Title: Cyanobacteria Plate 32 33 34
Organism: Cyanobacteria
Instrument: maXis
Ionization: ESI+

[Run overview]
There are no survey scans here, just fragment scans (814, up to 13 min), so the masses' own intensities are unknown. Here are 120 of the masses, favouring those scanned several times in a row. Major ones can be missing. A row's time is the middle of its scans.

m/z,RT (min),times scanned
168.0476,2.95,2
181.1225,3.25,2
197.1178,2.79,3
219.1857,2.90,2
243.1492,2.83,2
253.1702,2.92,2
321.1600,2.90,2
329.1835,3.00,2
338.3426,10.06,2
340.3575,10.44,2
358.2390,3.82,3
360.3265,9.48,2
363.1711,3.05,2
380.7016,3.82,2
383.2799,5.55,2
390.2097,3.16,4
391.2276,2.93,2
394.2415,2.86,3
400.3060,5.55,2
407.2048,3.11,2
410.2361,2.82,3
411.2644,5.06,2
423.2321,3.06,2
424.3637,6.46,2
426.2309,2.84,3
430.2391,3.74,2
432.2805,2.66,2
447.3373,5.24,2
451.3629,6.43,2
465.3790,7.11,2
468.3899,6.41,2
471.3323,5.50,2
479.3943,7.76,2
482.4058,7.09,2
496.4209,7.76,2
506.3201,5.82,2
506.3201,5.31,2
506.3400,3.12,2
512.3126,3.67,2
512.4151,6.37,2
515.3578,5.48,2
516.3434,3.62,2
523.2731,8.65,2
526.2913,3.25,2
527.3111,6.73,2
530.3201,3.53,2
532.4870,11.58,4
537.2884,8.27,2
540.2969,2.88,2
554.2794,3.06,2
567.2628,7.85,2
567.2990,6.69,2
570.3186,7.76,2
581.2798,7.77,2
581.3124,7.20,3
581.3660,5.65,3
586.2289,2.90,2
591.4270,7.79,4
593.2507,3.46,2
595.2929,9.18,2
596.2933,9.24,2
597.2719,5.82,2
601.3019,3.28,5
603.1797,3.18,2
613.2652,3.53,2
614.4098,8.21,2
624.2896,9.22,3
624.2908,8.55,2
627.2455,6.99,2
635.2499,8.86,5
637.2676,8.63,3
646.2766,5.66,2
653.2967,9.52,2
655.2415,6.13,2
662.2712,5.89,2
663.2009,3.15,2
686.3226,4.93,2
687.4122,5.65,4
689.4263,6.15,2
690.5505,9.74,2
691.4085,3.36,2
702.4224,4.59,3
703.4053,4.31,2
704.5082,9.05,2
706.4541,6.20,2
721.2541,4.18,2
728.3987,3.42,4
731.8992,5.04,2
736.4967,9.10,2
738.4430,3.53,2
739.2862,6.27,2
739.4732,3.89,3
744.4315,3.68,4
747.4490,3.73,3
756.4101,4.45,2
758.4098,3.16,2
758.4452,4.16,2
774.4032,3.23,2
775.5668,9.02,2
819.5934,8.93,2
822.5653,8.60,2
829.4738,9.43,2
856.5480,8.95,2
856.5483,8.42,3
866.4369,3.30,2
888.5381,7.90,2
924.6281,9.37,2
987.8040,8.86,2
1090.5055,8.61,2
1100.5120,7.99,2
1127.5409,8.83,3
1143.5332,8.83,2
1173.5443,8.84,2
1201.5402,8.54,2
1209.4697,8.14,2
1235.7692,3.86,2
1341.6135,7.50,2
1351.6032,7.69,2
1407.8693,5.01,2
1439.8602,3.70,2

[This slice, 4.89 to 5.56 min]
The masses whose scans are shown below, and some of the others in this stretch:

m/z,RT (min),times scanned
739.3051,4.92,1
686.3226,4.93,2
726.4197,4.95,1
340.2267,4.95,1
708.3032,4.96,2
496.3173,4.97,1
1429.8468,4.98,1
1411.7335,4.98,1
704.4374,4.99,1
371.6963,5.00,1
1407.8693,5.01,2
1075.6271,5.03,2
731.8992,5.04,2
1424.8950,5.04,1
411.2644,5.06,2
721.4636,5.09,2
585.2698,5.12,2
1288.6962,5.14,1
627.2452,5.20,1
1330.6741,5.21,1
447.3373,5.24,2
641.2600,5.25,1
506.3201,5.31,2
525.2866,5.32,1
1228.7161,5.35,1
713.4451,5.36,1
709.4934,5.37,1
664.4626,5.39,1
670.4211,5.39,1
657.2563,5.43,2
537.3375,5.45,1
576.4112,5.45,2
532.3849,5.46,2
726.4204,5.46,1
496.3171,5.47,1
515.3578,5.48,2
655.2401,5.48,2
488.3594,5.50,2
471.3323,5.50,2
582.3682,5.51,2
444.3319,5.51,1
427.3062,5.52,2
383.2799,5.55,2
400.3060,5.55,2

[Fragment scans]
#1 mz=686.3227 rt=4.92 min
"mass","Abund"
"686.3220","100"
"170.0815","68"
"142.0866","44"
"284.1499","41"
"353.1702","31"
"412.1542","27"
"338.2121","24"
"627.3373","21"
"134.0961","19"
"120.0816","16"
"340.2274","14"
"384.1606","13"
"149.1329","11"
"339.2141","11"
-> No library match. No formula scored well. Fragments with one fitting formula: 149.1329 C11H17+, 142.0866 C7H12NO2+, 134.0961 C9H12N+, 120.0816 C8H10N+. Often a marker: 120.0816 (phenylalanine immonium); isomers are possible.

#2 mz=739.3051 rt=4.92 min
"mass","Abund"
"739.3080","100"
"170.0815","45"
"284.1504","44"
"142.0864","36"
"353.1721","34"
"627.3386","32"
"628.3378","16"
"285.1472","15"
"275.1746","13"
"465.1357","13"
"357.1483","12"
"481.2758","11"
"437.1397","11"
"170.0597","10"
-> Tentative composition C34H51N4O10S2+.
Fragment ions: 142.0864 C7H12NO2+ | 170.0815 C8H12NO3+ | 275.1746 C16H23N2O2+ | 465.1357 C18H29N2O8S2+ | 628.3378 C34H48N2O9+• | 739.3080 precursor

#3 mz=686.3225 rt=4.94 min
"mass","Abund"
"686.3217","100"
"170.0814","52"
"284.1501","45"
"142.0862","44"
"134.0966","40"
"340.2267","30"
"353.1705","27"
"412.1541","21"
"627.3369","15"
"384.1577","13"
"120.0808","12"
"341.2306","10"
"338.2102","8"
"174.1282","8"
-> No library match. No formula scored well. Fragments with one fitting formula: 174.1282 C12H16N+, 134.0966 C9H12N+, 120.0808 C8H10N+. Often a marker: 120.0808 (phenylalanine immonium); isomers are possible.

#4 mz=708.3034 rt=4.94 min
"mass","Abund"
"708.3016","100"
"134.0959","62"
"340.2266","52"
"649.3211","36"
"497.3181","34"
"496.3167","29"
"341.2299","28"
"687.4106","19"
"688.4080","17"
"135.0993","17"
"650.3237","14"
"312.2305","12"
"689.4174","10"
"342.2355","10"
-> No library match. No formula scored well. Fragments with one fitting formula: 134.0959 C9H12N+.

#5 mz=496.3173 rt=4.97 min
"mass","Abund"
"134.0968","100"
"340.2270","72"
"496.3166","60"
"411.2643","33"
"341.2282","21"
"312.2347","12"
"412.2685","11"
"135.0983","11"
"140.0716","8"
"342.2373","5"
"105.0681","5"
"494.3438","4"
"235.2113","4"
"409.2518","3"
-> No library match. No formula scored well. Fragments with one fitting formula: 140.0716 C7H10NO2+, 134.0968 C9H12N+.

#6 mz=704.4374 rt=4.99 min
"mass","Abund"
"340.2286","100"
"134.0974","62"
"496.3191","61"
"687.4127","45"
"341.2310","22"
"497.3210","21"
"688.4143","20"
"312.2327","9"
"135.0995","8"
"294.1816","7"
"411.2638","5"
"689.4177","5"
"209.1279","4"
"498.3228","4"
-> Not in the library, but it fragments like Carmabin B (COc1ccc(CC(C(N)=O)N(C)C(=O)C(C)N(C)C(=O)C(C)NC(=O)C(Cc2ccccc2)N(C)C(=O)C(C)CC(C)CCCCC(C)=O)cc1) offset by -18.0106 = -H2O. Ion formula C40H58N5O6+. Probably water lost: an anhydro form, or an in-source dehydration ion of the same compound; the site is not known. The formula is firmer than the structure.
Fragment ions: 134.0974 C9H12N+ | 209.1279 C11H17N2O2+ | 294.1816 C15H24N3O3+ | 312.2327 C21H30NO+ | 340.2286 C22H30NO2+ | 411.2638 C25H35N2O3+ | 687.4127 C40H55N4O6+

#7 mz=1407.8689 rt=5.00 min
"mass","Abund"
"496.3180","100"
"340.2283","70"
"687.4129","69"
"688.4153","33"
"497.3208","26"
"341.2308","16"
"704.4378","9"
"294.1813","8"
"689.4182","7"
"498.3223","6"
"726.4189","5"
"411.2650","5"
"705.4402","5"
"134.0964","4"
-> Ion C80H115N10O12+, likely [2M+H]+ of C40H57N5O6; structure open. Class: Carboxylic acids and derivatives. This ion alone may not settle the call.
Fragment ions: 134.0964 C9H12N+ | 294.1813 C15H24N3O3+

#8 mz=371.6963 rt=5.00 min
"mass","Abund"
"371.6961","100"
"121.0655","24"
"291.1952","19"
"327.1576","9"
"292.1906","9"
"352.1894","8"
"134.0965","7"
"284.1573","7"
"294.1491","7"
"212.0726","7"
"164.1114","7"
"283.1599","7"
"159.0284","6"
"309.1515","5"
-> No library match. No formula scored well. Fragments with one fitting formula: 134.0965 C9H12N+, 121.0655 C8H9O+.

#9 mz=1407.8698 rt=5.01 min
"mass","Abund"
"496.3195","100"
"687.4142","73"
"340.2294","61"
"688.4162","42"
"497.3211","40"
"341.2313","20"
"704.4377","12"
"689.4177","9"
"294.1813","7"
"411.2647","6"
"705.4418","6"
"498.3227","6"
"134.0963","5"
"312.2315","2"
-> Ion C80H115N10O12+, likely [2M+H]+ of C40H57N5O6; structure open. This ion alone may not settle the call.
Fragment ions: 134.0963 C9H12N+ | 294.1813 C15H24N3O3+ | 340.2294 C11H30N7O5+

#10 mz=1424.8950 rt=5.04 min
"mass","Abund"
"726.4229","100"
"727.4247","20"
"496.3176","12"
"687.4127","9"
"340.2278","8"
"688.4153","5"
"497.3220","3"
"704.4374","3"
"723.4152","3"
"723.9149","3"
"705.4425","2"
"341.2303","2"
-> Elutes with scan 7, and the two masses fit one molecule, C40H57N5O6, as [2M+H]+ there and [2M+NH4]+ here. That would make the ion C80H118N11O12+.

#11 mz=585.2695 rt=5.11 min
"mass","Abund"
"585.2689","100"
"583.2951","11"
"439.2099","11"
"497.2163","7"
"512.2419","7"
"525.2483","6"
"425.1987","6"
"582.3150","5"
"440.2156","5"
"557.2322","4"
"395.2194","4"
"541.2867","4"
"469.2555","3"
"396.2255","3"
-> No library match. No formula scored well. Mass differences fit C2H4O2 to 525.2483, C6H10O4 to 439.2099.

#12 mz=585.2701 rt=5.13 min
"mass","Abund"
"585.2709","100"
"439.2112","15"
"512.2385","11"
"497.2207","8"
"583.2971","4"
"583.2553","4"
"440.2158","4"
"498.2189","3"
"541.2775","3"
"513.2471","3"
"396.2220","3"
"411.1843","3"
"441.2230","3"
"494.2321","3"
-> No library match. No formula scored well. Mass differences fit CO2 to 541.2775, C6H10O4 to 439.2112.

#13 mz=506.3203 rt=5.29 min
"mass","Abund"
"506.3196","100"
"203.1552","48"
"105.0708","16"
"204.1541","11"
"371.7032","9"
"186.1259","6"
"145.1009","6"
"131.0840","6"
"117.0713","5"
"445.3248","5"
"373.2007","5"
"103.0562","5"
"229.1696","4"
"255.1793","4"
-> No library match. No formula scored well. Fragments with one fitting formula: 145.1009 C11H13+, 105.0708 C8H9+.

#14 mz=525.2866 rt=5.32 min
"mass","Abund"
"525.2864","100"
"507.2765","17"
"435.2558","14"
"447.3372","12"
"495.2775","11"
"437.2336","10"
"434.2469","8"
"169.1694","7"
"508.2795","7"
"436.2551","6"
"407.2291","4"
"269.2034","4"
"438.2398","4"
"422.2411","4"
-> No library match. No formula scored well. Mass differences fit H2O to 507.2765, CH2O to 495.2775. Fragments with one fitting formula: 169.1694 C10H21N2+.

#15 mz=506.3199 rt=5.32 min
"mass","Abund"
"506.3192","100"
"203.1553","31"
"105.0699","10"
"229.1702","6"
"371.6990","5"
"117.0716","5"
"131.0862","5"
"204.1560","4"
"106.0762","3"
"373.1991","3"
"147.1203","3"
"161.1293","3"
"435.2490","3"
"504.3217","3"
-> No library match. No formula scored well. Fragments with one fitting formula: 131.0862 C10H11+, 105.0699 C8H9+.

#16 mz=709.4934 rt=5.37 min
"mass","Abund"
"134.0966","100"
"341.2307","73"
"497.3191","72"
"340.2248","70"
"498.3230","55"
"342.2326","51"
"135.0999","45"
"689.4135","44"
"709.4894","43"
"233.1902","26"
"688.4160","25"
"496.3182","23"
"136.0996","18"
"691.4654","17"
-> Tentative composition C36H70NO12+. What was isolated is the M+1 isotope of that ion.

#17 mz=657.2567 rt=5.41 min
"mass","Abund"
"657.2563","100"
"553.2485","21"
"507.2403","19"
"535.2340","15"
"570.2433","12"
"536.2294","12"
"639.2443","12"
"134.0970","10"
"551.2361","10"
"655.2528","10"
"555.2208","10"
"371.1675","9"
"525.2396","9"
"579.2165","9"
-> Formula only (level 4): C32H37FN4O10, [M+H]+.
Fragment ions: 525.2396 C29H34FN2O6+ | 579.2165 C31H32FN2O8+ | 639.2443 C32H36FN4O9+

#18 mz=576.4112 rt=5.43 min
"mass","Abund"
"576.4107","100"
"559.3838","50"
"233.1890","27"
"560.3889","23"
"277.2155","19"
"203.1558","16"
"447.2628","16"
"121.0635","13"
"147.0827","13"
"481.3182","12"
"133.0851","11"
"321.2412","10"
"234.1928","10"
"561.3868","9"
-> [M+NH4]+ of C30H54O9, probably Anapoe-X-114, CC(C)(C)CC(C)(C)c1ccc(OCCOCCOCCOCCOCCOCCOCCOCCO)cc1. Class: Benzene and substituted derivatives.
Fragment ions: 133.0851 C6H13O3+ (piece *CCOCCOCCO) | 233.1890 C16H25O+ (piece *CCOc1ccc(C(C)(C)CC(C)(C)C)cc1) | 277.2155 C18H29O2+ (piece *CCOCCOc1ccc(C(C)(C)CC(C)(C)C)cc1) | 481.3182 C27H45O7+ | 559.3838 C30H55O9+ | 576.4107 precursor
Candidates for C30H54O9 [M+NH4]+, with the chance of each: Anapoe-X-114, CC(C)(C)CC(C)(C)c1ccc(OCCOCCOCCOCCOCCOCCOCCOCCO)cc1 0.71 | CCCCCCCCc1ccc(OCCOCCOCCOCCOCCOCCOCCOCCO)cc1 0.04 | none of these 0.25

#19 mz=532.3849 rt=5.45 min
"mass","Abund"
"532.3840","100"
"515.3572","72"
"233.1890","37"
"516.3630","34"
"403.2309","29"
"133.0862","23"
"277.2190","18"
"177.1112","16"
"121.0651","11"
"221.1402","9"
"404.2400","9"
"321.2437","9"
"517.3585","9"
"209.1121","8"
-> [M+NH4]+ of C28H50O8, probably CC(C)(C)CC(C)(C)c1ccc(OCCOCCOCCOCCOCCOCCOCCO)cc1. Class: Benzene and substituted derivatives.
Fragment ions: 121.0651 C8H9O+ | 233.1890 C16H25O+ (piece *CCOc1ccc(C(C)(C)CC(C)(C)C)cc1) | 403.2309 C20H35O8+ (piece *c1ccc(OCCOCCOCCOCCOCCOCCOCCO)cc1) | 515.3572 C28H51O8+ | 532.3840 precursor
Candidates for C28H50O8 [M+NH4]+, with the chance of each: CC(C)(C)CC(C)(C)c1ccc(OCCOCCOCCOCCOCCOCCOCCO)cc1 0.76 | CCCCCC(C)(C)c1ccc(OCCOCCOCCOCCOCCOCCOCCO)cc1 0.04 | none of these 0.20

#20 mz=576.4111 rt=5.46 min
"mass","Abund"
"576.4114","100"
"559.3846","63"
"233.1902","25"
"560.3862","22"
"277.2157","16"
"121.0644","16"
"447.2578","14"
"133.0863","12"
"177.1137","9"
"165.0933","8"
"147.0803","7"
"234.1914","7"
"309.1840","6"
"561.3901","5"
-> [M+NH4]+ of C30H54O9, probably Anapoe-X-114, CC(C)(C)CC(C)(C)c1ccc(OCCOCCOCCOCCOCCOCCOCCOCCO)cc1.
Fragment ions: 121.0644 C8H9O+ | 133.0863 C6H13O3+ (piece *CCOCCOCCO) | 147.0803 C10H11O+ | 177.1137 C11H15NO+• | 233.1902 C16H25O+ (piece *CCOc1ccc(C(C)(C)CC(C)(C)C)cc1) | 277.2157 C18H29O2+ (piece *CCOCCOc1ccc(C(C)(C)CC(C)(C)C)cc1) | 309.1840 C21H25O2+ | 447.2578 C22H39O9+ (piece *c1ccc(OCCOCCOCCOCCOCCOCCOCCOCCO)cc1) | 559.3846 C30H55O9+ | 576.4114 precursor
Candidates for C30H54O9 [M+NH4]+, with the chance of each: Anapoe-X-114, CC(C)(C)CC(C)(C)c1ccc(OCCOCCOCCOCCOCCOCCOCCOCCO)cc1 0.72 | CCCCCCCCc1ccc(OCCOCCOCCOCCOCCOCCOCCOCCO)cc1 0.04 | none of these 0.24

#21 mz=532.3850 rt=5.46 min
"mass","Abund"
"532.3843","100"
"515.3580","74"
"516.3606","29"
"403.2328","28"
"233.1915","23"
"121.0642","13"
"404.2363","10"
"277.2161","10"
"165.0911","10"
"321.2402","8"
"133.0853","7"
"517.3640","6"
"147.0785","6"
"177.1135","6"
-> [M+NH4]+ of C28H50O8, probably CC(C)(C)CC(C)(C)c1ccc(OCCOCCOCCOCCOCCOCCOCCO)cc1.
Fragment ions: 121.0642 C8H9O+ | 165.0911 C10H13O2+ | 233.1915 C16H25O+ (piece *CCOc1ccc(C(C)(C)CC(C)(C)C)cc1) | 277.2161 C18H29O2+ (piece *CCOCCOc1ccc(C(C)(C)CC(C)(C)C)cc1) | 403.2328 C20H35O8+ (piece *c1ccc(OCCOCCOCCOCCOCCOCCOCCO)cc1) | 515.3580 C28H51O8+ | 532.3843 precursor
Candidates for C28H50O8 [M+NH4]+, with the chance of each: CC(C)(C)CC(C)(C)c1ccc(OCCOCCOCCOCCOCCOCCOCCO)cc1 0.74 | CCCCCC(C)(C)c1ccc(OCCOCCOCCOCCOCCOCCOCCO)cc1 0.04 | none of these 0.22

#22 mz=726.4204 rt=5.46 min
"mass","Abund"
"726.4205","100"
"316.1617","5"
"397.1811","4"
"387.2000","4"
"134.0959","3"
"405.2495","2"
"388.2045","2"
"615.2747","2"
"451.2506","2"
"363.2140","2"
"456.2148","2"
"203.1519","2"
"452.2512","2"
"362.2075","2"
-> Likely Carmabin A, C#CCCCCC(C)CC(C)C(=O)N(C)C(Cc1ccccc1)C(=O)NC(C)C(=O)N(C)C(C)C(=O)N(C)C(Cc1ccc(OC)cc1)C(N)=O or a close isomer (C40H57N5O6, [M+Na]+).
Fragment ions: 134.0959 C9H12N+ | 203.1519 C11H20N2Na+ | 397.1811 C27H25O3+ | 726.4205 precursor

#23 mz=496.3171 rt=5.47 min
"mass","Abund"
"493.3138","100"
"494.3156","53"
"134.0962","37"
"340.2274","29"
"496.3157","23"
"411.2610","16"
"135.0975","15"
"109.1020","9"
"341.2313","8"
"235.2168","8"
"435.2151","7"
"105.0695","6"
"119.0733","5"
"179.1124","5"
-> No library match. No formula scored well. Fragments with one fitting formula: 134.0962 C9H12N+, 109.1020 C8H13+, 105.0695 C8H9+.

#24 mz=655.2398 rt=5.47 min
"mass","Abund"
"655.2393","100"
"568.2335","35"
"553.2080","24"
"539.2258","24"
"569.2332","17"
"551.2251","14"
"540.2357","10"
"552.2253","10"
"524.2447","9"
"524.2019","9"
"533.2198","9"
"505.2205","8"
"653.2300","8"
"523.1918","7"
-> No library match. No formula scored well.

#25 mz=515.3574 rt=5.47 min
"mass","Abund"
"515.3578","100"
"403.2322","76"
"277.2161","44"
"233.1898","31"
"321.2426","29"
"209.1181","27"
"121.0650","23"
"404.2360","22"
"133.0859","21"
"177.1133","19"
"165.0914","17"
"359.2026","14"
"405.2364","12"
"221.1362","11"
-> Appears at about the same time as scan 19, and the two masses fit one molecule, C28H50O8, as [M+NH4]+ there and [M+H]+ here. Tentatively CC(C)(C)CC(C)(C)c1ccc(OCCOCCOCCOCCOCCOCCOCCO)cc1 (C28H50O8, [M+H]+). Class: Benzene and substituted derivatives.
Fragment ions: 121.0650 C8H9O+ | 165.0914 C10H13O2+ | 209.1181 C12H17O3+ | 233.1898 C16H25O+ | 277.2161 C18H29O2+ | 321.2426 C20H33O3+ | 403.2322 C20H35O8+ | 515.3578 precursor
Candidates for C28H50O8 [M+H]+, with the chance of each: CC(C)(C)CC(C)(C)c1ccc(OCCOCCOCCOCCOCCOCCOCCO)cc1 0.61 | none of these 0.39

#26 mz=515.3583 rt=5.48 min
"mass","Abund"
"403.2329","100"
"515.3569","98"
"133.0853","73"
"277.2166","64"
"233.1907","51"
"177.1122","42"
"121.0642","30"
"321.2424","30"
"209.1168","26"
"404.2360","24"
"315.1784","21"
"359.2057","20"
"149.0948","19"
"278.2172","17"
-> Comes out with scan 19, and the two masses fit one molecule, C28H50O8, as [M+NH4]+ there and [M+H]+ here. Tentatively CC(C)(C)CC(C)(C)c1ccc(OCCOCCOCCOCCOCCOCCOCCO)cc1 (C28H50O8, [M+H]+).
Fragment ions: 121.0642 C8H9O+ | 209.1168 C12H17O3+ | 233.1907 C16H25O+ | 277.2166 C18H29O2+ | 315.1784 C16H27O6+ | 321.2424 C20H33O3+ | 359.2057 C18H31O7+ | 403.2329 C20H35O8+ | 515.3569 precursor
Candidates for C28H50O8 [M+H]+, with the chance of each: CC(C)(C)CC(C)(C)c1ccc(OCCOCCOCCOCCOCCOCCOCCO)cc1 0.62 | none of these 0.38

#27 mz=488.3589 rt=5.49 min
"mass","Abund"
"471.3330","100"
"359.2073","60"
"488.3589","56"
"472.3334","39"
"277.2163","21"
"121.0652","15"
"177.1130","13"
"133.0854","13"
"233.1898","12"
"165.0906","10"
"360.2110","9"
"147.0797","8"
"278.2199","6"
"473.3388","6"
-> [M+NH4]+ of C26H46O7, probably CC(C)(C)CC(C)(C)c1ccc(OCCOCCOCCOCCOCCOCCO)cc1. Class: Benzene and substituted derivatives.
Fragment ions: 121.0652 C8H9O+ | 147.0797 C10H11O+ | 165.0906 C10H13O2+ | 233.1898 C16H25O+ (piece *CCOc1ccc(C(C)(C)CC(C)(C)C)cc1) | 359.2073 C18H31O7+ (piece *c1ccc(OCCOCCOCCOCCOCCOCCO)cc1) | 471.3330 C26H47O7+ | 488.3589 precursor
Candidates for C26H46O7 [M+NH4]+, with the chance of each: CC(C)(C)CC(C)(C)c1ccc(OCCOCCOCCOCCOCCOCCO)cc1 0.75 | none of these 0.25

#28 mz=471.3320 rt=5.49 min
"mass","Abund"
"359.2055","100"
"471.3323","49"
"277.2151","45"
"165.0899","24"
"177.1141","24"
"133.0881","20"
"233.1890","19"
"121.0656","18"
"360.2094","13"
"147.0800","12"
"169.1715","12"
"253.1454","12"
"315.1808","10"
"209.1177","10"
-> Comes out with scan 27, and the two masses fit one molecule, C26H46O7, as [M+NH4]+ there and [M+H]+ here. Tentatively CC(C)(C)CC(C)(C)c1ccc(OCCOCCOCCOCCOCCOCCO)cc1 (C26H46O7, [M+H]+). Class: Benzene and substituted derivatives.
Fragment ions: 121.0656 C8H9O+ | 147.0800 C10H11O+ | 165.0899 C10H13O2+ | 209.1177 C12H17O3+ | 233.1890 C16H25O+ | 277.2151 C18H29O2+ | 315.1808 C16H27O6+ | 359.2055 C18H31O7+ | 471.3323 precursor
Candidates for C26H46O7 [M+H]+, with the chance of each: CC(C)(C)CC(C)(C)c1ccc(OCCOCCOCCOCCOCCOCCO)cc1 0.59 | none of these 0.41

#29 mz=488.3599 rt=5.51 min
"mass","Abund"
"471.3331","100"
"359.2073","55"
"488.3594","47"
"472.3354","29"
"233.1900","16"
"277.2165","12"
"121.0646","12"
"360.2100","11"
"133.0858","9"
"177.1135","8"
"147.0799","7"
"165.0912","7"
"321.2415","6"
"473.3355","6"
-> [M+NH4]+ of C26H46O7, probably CC(C)(C)CC(C)(C)c1ccc(OCCOCCOCCOCCOCCOCCO)cc1.
Fragment ions: 121.0646 C8H9O+ | 147.0799 C10H11O+ | 165.0912 C10H13O2+ | 233.1900 C16H25O+ (piece *CCOc1ccc(C(C)(C)CC(C)(C)C)cc1) | 359.2073 C18H31O7+ (piece *c1ccc(OCCOCCOCCOCCOCCOCCO)cc1) | 471.3331 C26H47O7+ | 488.3594 precursor
Candidates for C26H46O7 [M+NH4]+, with the chance of each: CC(C)(C)CC(C)(C)c1ccc(OCCOCCOCCOCCOCCOCCO)cc1 0.76 | none of these 0.24

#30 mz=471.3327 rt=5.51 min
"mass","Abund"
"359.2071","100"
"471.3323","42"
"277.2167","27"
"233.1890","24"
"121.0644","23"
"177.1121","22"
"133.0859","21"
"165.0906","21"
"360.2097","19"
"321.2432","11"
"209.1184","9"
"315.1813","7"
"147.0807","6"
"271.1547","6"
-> Elutes with scan 27, and the two masses fit one molecule, C26H46O7, as [M+NH4]+ there and [M+H]+ here. Tentatively CC(C)(C)CC(C)(C)c1ccc(OCCOCCOCCOCCOCCOCCO)cc1 (C26H46O7, [M+H]+). Class: Benzene and substituted derivatives.
Fragment ions: 121.0644 C8H9O+ | 147.0807 C10H11O+ | 165.0906 C10H13O2+ | 209.1184 C12H17O3+ | 233.1890 C16H25O+ | 271.1547 C14H23O5+ | 277.2167 C18H29O2+ | 315.1813 C16H27O6+ | 321.2432 C20H33O3+ | 359.2071 C18H31O7+ | 471.3323 precursor
Candidates for C26H46O7 [M+H]+, with the chance of each: CC(C)(C)CC(C)(C)c1ccc(OCCOCCOCCOCCOCCOCCO)cc1 0.60 | none of these 0.40

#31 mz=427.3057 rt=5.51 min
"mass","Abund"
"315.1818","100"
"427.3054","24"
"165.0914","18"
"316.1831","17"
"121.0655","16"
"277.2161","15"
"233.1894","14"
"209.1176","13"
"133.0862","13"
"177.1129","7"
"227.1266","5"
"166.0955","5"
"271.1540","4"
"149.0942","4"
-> [M+H]+ of C24H42O6, probably CC(C)(C)CC(C)(C)c1ccc(OCCOCCOCCOCCOCCO)cc1. Class: Benzene and substituted derivatives.
Fragment ions: 121.0655 C8H9O+ | 165.0914 C10H13O2+ | 209.1176 C12H17O3+ | 227.1266 C12H19O4+ | 233.1894 C16H25O+ (piece *CCOc1ccc(C(C)(C)CC(C)(C)C)cc1) | 271.1540 C14H23O5+ | 277.2161 C18H29O2+ (piece *CCOCCOc1ccc(C(C)(C)CC(C)(C)C)cc1) | 315.1818 C16H27O6+ (piece *c1ccc(OCCOCCOCCOCCOCCO)cc1) | 427.3054 precursor
Candidates for C24H42O6 [M+H]+, with the chance of each: CC(C)(C)CC(C)(C)c1ccc(OCCOCCOCCOCCOCCO)cc1 0.73 | none of these 0.27

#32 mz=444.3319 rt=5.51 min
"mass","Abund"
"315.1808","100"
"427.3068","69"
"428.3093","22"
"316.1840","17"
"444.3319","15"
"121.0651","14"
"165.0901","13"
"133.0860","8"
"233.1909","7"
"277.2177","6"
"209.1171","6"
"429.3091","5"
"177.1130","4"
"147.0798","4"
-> Comes out with scan 31, and the two masses fit one molecule, C24H42O6, as [M+H]+ there and [M+NH4]+ here. [M+NH4]+ of C24H42O6, probably CC(C)(C)CC(C)(C)c1ccc(OCCOCCOCCOCCOCCO)cc1. Class: Benzene and substituted derivatives.
Fragment ions: 121.0651 C8H9O+ | 147.0798 C10H11O+ | 165.0901 C10H13O2+ | 209.1171 C12H17O3+ | 233.1909 C16H25O+ (piece *CCOc1ccc(C(C)(C)CC(C)(C)C)cc1) | 315.1808 C16H27O6+ (piece *c1ccc(OCCOCCOCCOCCOCCO)cc1) | 427.3068 C24H43O6+ | 444.3319 precursor
Candidates for C24H42O6 [M+NH4]+, with the chance of each: CC(C)(C)CC(C)(C)c1ccc(OCCOCCOCCOCCOCCO)cc1 0.75 | CCCCCC(C)(C)c1ccc(OCCOCCOCCOCCOCCO)cc1 0.05 | none of these 0.20

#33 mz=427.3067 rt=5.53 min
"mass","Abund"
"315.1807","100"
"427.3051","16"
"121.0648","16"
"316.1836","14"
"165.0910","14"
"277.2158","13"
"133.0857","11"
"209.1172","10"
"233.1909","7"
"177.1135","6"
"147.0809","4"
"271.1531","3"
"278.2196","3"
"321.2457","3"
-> [M+H]+ of C24H42O6, probably CC(C)(C)CC(C)(C)c1ccc(OCCOCCOCCOCCOCCO)cc1.
Fragment ions: 121.0648 C8H9O+ | 165.0910 C10H13O2+ | 209.1172 C12H17O3+ | 233.1909 C16H25O+ (piece *CCOc1ccc(C(C)(C)CC(C)(C)C)cc1) | 277.2158 C18H29O2+ (piece *CCOCCOc1ccc(C(C)(C)CC(C)(C)C)cc1) | 315.1807 C16H27O6+ (piece *c1ccc(OCCOCCOCCOCCOCCO)cc1) | 427.3051 precursor
Candidates for C24H42O6 [M+H]+, with the chance of each: CC(C)(C)CC(C)(C)c1ccc(OCCOCCOCCOCCOCCO)cc1 0.73 | none of these 0.27

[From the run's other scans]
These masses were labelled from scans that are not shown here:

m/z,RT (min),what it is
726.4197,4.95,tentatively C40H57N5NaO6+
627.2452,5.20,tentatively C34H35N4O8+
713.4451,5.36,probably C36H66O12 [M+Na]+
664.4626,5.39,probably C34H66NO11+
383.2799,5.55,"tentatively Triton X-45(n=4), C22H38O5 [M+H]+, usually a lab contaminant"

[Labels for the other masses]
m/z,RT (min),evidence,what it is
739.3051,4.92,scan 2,tentatively C34H51N4O10S2+
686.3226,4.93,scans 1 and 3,unlabelled
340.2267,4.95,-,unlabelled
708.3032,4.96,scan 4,unlabelled
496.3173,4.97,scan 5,unlabelled
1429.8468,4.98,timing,probably [2M+Na]+ of the molecule that gives 1407.8693 (C40H57N5O6)
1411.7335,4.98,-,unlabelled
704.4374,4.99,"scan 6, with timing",probably [M+H]+ of the molecule that gives 1407.8693 (C40H57N5O6)
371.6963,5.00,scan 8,unlabelled
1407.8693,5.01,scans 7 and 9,probably C40H57N5O6 [2M+H]+
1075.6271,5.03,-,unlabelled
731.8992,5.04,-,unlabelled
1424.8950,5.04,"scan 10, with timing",probably [2M+NH4]+ of the molecule that gives 1407.8693 (C40H57N5O6)
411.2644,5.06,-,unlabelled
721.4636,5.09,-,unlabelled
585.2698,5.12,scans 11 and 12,unlabelled
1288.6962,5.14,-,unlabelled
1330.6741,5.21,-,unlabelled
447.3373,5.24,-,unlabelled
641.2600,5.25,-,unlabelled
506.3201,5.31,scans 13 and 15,unlabelled
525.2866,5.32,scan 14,unlabelled
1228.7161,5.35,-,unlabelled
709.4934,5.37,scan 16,perhaps an isotope peak of C36H70NO12+
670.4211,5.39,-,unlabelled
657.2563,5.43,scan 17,probably C32H37FN4O10 [M+H]+
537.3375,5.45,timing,"probably [M+Na]+ of the molecule that gives 532.3849 (C28H50O8), usually a lab contaminant"
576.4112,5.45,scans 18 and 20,"likely Anapoe-X-114, C30H54O9 [M+NH4]+, usually a lab contaminant"
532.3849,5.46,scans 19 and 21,"likely CC(C)(C)CC(C)(C)c1ccc(OCCOCCOCCOCCOCCOCCOCCO)cc1, C28H50O8 [M+NH4]+, usually a lab contaminant"
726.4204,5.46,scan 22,"likely Carmabin A or an isomer, C40H57N5O6 [M+Na]+"
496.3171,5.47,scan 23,unlabelled
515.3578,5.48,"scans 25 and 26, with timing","probably [M+H]+ of the molecule that gives 532.3849 (C28H50O8), usually a lab contaminant"
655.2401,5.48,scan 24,unlabelled
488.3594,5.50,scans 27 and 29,"likely CC(C)(C)CC(C)(C)c1ccc(OCCOCCOCCOCCOCCOCCO)cc1, C26H46O7 [M+NH4]+, usually a lab contaminant"
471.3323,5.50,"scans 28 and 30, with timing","probably [M+H]+ of the molecule that gives 488.3594 (C26H46O7), usually a lab contaminant"
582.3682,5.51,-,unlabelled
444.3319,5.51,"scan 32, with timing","probably [M+NH4]+ of the molecule that gives 427.3062 (likely CC(C)(C)CC(C)(C)c1ccc(OCCOCCOCCOCCOCCO)cc1), usually a lab contaminant"
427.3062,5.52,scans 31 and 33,"likely CC(C)(C)CC(C)(C)c1ccc(OCCOCCOCCOCCOCCO)cc1, C24H42O6 [M+H]+, usually a lab contaminant"
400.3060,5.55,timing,"probably [M+NH4]+ of the molecule that gives 383.2799 (tentatively Triton X-45(n=4)), usually a lab contaminant"

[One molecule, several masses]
- At 5.01 min, 4 masses probably come from one molecule, C40H57N5O6: 1407.8693 [2M+H]+, 704.4374 [M+H]+, 1429.8468 [2M+Na]+ and 1424.8950 [2M+NH4]+.
- At 5.46 min, 3 masses probably come from one molecule, likely CC(C)(C)CC(C)(C)c1ccc(OCCOCCOCCOCCOCCOCCOCCO)cc1 (C28H50O8), usually a lab contaminant: 532.3849 [M+NH4]+, 515.3578 [M+H]+ and 537.3375 [M+Na]+.
- At 5.50 min, 2 masses probably come from one molecule, likely CC(C)(C)CC(C)(C)c1ccc(OCCOCCOCCOCCOCCOCCO)cc1 (C26H46O7), usually a lab contaminant: 488.3594 [M+NH4]+ and 471.3323 [M+H]+.
- At 5.52 min, 2 masses probably come from one molecule, likely CC(C)(C)CC(C)(C)c1ccc(OCCOCCOCCOCCOCCO)cc1 (C24H42O6), usually a lab contaminant: 427.3062 [M+H]+ and 444.3319 [M+NH4]+.
- At 5.55 min, 2 masses probably come from one molecule, tentatively Triton X-45(n=4) (C22H38O5), usually a lab contaminant: 383.2799 [M+H]+ and 400.3060 [M+NH4]+.